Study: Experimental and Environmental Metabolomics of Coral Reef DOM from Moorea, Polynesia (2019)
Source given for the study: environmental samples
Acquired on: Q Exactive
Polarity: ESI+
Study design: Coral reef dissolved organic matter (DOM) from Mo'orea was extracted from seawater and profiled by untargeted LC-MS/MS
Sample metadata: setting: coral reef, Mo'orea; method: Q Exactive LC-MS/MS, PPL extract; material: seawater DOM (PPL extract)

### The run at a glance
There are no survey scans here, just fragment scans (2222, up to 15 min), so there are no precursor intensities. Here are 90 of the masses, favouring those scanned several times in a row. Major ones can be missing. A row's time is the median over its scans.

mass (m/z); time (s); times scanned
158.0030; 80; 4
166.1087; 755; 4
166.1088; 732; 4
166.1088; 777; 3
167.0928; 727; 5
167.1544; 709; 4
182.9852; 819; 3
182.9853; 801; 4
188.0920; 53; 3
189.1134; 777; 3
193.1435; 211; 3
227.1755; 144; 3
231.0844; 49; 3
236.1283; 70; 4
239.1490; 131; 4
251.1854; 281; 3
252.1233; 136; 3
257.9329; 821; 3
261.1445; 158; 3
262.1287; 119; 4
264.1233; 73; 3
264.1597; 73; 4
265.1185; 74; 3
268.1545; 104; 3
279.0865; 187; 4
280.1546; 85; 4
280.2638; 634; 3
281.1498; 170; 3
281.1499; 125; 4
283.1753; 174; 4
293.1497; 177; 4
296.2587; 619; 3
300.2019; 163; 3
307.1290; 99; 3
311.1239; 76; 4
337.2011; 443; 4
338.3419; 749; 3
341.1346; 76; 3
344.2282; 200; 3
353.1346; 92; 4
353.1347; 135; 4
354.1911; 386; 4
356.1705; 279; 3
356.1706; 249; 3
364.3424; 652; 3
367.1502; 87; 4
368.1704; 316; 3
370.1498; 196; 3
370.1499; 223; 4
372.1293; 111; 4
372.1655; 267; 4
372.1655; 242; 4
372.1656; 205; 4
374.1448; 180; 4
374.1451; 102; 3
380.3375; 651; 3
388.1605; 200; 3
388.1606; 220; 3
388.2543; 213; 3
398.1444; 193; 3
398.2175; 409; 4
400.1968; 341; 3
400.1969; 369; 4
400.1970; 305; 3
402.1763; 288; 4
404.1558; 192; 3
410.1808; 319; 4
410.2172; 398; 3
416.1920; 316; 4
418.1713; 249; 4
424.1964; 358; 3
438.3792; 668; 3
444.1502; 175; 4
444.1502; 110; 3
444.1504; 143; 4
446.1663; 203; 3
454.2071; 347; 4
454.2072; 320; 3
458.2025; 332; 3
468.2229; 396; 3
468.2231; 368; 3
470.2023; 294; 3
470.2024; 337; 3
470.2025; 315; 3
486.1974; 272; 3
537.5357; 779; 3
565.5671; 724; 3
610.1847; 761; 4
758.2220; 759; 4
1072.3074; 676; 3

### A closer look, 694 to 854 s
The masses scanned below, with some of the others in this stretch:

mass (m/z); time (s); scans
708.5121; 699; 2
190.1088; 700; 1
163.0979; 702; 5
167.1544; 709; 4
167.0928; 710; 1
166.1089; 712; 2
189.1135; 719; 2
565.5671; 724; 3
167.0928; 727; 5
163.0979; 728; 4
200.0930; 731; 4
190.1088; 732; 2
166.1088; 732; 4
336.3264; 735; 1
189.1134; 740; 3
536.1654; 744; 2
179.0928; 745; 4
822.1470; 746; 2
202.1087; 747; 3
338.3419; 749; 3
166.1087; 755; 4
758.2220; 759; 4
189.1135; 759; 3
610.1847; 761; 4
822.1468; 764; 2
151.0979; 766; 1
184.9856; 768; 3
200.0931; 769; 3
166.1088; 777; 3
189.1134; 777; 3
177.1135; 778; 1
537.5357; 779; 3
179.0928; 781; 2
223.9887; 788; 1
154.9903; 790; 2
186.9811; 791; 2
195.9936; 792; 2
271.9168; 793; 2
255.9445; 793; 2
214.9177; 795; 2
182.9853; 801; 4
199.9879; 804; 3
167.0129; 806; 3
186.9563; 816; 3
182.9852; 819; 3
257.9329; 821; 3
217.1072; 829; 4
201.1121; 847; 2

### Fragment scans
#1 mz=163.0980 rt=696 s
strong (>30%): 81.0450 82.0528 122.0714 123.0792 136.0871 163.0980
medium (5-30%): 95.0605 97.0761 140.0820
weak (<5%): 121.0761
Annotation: Composition C8H11N4+; not identified further.
Annotated peaks: m/z 163.0980 C8H11N4+ precursor; m/z 136.0871 C7H10N3+; m/z 123.0792 C6H9N3+•; m/z 122.0714 C6H8N3+; m/z 97.0761 C5H9N2+; m/z 95.0605 C5H7N2+; m/z 81.0450 C4H5N2+

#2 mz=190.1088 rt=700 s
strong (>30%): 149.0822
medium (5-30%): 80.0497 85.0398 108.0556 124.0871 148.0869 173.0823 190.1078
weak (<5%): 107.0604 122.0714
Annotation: Composition C9H12N5+; not identified further.
Annotated peaks: m/z 190.1078 C9H12N5+ precursor; m/z 173.0823 C9H9N4+; m/z 149.0822 C7H9N4+; m/z 148.0869 C8H10N3+; m/z 124.0871 C6H10N3+; m/z 122.0714 C6H8N3+; m/z 108.0556 C5H6N3+; m/z 107.0604 C6H7N2+; m/z 80.0497 C5H6N+

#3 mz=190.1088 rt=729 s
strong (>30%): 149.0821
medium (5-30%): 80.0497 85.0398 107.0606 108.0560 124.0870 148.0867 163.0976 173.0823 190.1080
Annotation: Composition C9H12N5+; not identified further.
Annotated peaks: m/z 190.1080 C9H12N5+ precursor; m/z 173.0823 C9H9N4+; m/z 163.0976 C8H11N4+; m/z 149.0821 C7H9N4+; m/z 148.0867 C8H10N3+; m/z 124.0870 C6H10N3+; m/z 108.0560 C5H6N3+; m/z 107.0606 C6H7N2+; m/z 80.0497 C5H6N+

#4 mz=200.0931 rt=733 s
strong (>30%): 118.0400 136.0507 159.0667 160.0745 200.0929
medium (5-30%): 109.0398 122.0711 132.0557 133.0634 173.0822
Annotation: Composition C10H10N5+; not identified further.
Annotated peaks: m/z 200.0929 C10H10N5+ precursor; m/z 173.0822 C9H9N4+; m/z 160.0745 C8H8N4+•; m/z 159.0667 C8H7N4+; m/z 133.0634 C7H7N3+•; m/z 132.0557 C7H6N3+; m/z 122.0711 C6H8N3+; m/z 118.0400 C6H4N3+

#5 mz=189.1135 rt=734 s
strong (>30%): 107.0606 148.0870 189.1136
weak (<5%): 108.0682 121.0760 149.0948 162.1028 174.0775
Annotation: Composition C10H13N4+; not identified further.
Annotated peaks: m/z 189.1136 C10H13N4+ precursor; m/z 148.0870 C8H10N3+; m/z 107.0606 C6H7N2+

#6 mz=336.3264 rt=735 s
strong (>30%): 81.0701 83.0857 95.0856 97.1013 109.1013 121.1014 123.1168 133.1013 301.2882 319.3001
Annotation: Likely formula C22H41NO ([M+H]+, ion C22H42NO+).
Annotated peaks: m/z 319.3001 C22H39O+; m/z 133.1013 C10H13+; m/z 123.1168 C9H15+; m/z 121.1014 C9H13+; m/z 109.1013 C8H13+; m/z 97.1013 C7H13+; m/z 95.0856 C7H11+; m/z 83.0857 C6H11+; m/z 81.0701 C6H9+

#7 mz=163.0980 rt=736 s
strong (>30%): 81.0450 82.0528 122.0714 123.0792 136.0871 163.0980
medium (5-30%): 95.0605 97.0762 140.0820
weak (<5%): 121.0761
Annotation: Composition C8H11N4+; not identified further.
Annotated peaks: m/z 163.0980 C8H11N4+ precursor; m/z 136.0871 C7H10N3+; m/z 123.0792 C6H9N3+•; m/z 122.0714 C6H8N3+; m/z 121.0761 C7H9N2+; m/z 97.0762 C5H9N2+; m/z 95.0605 C5H7N2+; m/z 81.0450 C4H5N2+

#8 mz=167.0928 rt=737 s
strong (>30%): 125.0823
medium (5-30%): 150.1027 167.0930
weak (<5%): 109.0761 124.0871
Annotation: Likely formula C7H10N4O ([M+H]+, ion C7H11N4O+). Likely class: Organonitrogen compounds.
Annotated peaks: m/z 167.0930 C7H11N4O+ precursor; m/z 125.0823 C5H9N4+
Chance of each structure for C7H10N4O [M+H]+: CC(=O)Nc1nc(C)nc(C)n1 (in silico) 6%; CC(=O)Nc1nnc(C)c(C)n1 (in silico) 5%; N-[6-(methylamino)pyrimidin-4-yl]acetamide, CNc1cc(NC(C)=O)ncn1 4%; something else 85%

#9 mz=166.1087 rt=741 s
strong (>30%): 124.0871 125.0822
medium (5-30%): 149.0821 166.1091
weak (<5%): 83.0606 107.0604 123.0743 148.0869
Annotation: Composition C7H12N5+; not identified further.
Annotated peaks: m/z 166.1091 C7H12N5+ precursor; m/z 149.0821 C7H9N4+; m/z 125.0822 C5H9N4+; m/z 124.0871 C6H10N3+

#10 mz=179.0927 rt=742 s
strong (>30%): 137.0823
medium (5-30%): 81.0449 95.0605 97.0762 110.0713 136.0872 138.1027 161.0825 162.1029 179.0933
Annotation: Composition C8H11N4O+; not identified further.
Annotated peaks: m/z 179.0933 C8H11N4O+ precursor; m/z 161.0825 C8H9N4+; m/z 137.0823 C6H9N4+; m/z 136.0872 C7H10N3+; m/z 110.0713 C5H8N3+; m/z 97.0762 C5H9N2+; m/z 95.0605 C5H7N2+; m/z 81.0449 C4H5N2+

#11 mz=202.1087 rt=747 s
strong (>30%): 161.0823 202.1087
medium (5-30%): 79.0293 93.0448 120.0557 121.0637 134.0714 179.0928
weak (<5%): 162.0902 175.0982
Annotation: Composition C10H12N5+; not identified further.
Annotated peaks: m/z 202.1087 C10H12N5+ precursor; m/z 175.0982 C9H11N4+; m/z 161.0823 C8H9N4+; m/z 134.0714 C7H8N3+; m/z 120.0557 C6H6N3+; m/z 93.0448 C5H5N2+; m/z 79.0293 C4H3N2+

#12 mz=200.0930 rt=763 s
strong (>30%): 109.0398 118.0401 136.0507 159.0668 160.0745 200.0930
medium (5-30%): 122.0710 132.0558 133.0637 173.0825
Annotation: Composition C10H10N5+; not identified further.
Annotated peaks: m/z 200.0930 C10H10N5+ precursor; m/z 173.0825 C9H9N4+; m/z 160.0745 C8H8N4+•; m/z 159.0668 C8H7N4+; m/z 133.0637 C7H7N3+•; m/z 132.0558 C7H6N3+; m/z 122.0710 C6H8N3+; m/z 118.0401 C6H4N3+

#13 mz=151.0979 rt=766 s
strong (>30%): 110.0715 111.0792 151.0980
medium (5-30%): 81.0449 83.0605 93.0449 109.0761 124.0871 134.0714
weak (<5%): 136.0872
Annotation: Composition C7H11N4+; not identified further.
Annotated peaks: m/z 151.0980 C7H11N4+ precursor; m/z 134.0714 C7H8N3+; m/z 124.0871 C6H10N3+; m/z 110.0715 C5H8N3+; m/z 109.0761 C6H9N2+; m/z 93.0449 C5H5N2+; m/z 83.0605 C4H7N2+; m/z 81.0449 C4H5N2+

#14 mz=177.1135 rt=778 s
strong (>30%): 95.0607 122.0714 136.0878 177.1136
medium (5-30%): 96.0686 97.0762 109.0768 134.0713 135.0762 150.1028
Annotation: Composition C9H13N4+; not identified further.
Annotated peaks: m/z 177.1136 C9H13N4+ precursor; m/z 150.1028 C8H12N3+; m/z 136.0878 C7H10N3+; m/z 134.0713 C7H8N3+; m/z 122.0714 C6H8N3+; m/z 109.0768 C6H9N2+; m/z 97.0762 C5H9N2+; m/z 95.0607 C5H7N2+

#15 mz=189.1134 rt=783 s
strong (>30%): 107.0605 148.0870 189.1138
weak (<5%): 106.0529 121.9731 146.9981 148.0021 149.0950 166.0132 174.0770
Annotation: Composition C10H13N4+; not identified further.
Annotated peaks: m/z 189.1138 C10H13N4+ precursor; m/z 148.0870 C8H10N3+; m/z 107.0605 C6H7N2+

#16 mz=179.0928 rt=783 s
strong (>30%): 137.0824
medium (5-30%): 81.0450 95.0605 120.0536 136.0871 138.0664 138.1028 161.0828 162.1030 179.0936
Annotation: Composition C8H11N4O+; not identified further.
Annotated peaks: m/z 179.0936 C8H11N4O+ precursor; m/z 161.0828 C8H9N4+; m/z 138.0664 C6H8N3O+; m/z 137.0824 C6H9N4+; m/z 136.0871 C7H10N3+; m/z 95.0605 C5H7N2+; m/z 81.0450 C4H5N2+

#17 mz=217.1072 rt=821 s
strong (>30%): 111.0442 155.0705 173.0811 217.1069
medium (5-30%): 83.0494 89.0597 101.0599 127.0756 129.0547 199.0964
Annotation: Composition C10H17O5+; not identified further.
Annotated peaks: m/z 217.1069 C10H17O5+ precursor; m/z 199.0964 C10H15O4+; m/z 173.0811 C8H13O4+; m/z 155.0705 C8H11O3+; m/z 129.0547 C6H9O3+; m/z 127.0756 C7H11O2+; m/z 111.0442 C6H7O2+; m/z 101.0599 C5H9O2+; m/z 89.0597 C4H9O2+; m/z 83.0494 C5H7O+

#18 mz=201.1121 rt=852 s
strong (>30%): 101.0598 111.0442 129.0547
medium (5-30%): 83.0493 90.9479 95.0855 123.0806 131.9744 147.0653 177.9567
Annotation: Composition C10H17O4+; not identified further. Possibly formed in the source.
Annotated peaks: m/z 147.0653 C6H11O4+; m/z 129.0547 C6H9O3+; m/z 123.0806 C8H11O+; m/z 111.0442 C6H7O2+; m/z 101.0598 C5H9O2+; m/z 95.0855 C7H11+; m/z 83.0493 C5H7O+

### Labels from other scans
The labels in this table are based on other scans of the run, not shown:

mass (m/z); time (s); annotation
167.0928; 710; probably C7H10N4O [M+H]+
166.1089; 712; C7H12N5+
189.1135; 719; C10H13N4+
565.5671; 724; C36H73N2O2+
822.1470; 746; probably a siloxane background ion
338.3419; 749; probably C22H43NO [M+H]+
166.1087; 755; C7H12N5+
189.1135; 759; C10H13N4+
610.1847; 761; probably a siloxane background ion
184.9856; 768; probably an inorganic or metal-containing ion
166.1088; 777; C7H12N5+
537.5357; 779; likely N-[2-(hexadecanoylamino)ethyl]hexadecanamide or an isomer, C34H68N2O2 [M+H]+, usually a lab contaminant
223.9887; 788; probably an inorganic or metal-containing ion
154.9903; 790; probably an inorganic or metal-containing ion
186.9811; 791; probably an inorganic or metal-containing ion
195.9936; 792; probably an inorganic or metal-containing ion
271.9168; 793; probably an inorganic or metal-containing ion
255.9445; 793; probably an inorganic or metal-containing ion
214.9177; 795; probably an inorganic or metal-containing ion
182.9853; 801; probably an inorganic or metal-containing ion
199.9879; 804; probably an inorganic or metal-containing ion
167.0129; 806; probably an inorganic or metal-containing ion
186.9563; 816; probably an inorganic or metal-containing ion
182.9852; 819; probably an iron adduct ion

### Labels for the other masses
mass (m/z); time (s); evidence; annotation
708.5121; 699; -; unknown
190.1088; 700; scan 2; C9H12N5+
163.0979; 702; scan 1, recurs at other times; C8H11N4+ (perhaps background, or a peak's tail)
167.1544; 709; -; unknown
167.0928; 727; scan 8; probably C7H10N4O [M+H]+
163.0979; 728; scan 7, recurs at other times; C8H11N4+ (perhaps background, or a peak's tail)
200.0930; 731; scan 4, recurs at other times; C10H10N5+ (perhaps background, or a peak's tail)
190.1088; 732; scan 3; C9H12N5+
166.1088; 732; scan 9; C7H12N5+
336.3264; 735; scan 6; probably C22H41NO [M+H]+
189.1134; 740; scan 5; C10H13N4+
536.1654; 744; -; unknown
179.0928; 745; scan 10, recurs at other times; C8H11N4O+ (perhaps background, or a peak's tail)
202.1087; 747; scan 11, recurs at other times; C10H12N5+ (perhaps background, or a peak's tail)
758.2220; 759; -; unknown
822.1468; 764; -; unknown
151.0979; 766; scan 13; C7H11N4+
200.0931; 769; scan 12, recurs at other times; C10H10N5+ (perhaps background, or a peak's tail)
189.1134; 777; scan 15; C10H13N4+
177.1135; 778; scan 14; C9H13N4+
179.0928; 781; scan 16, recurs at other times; C8H11N4O+ (perhaps background, or a peak's tail)
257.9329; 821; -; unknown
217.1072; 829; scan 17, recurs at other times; C10H17O5+ (perhaps background, or a peak's tail)
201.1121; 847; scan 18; C10H17O4+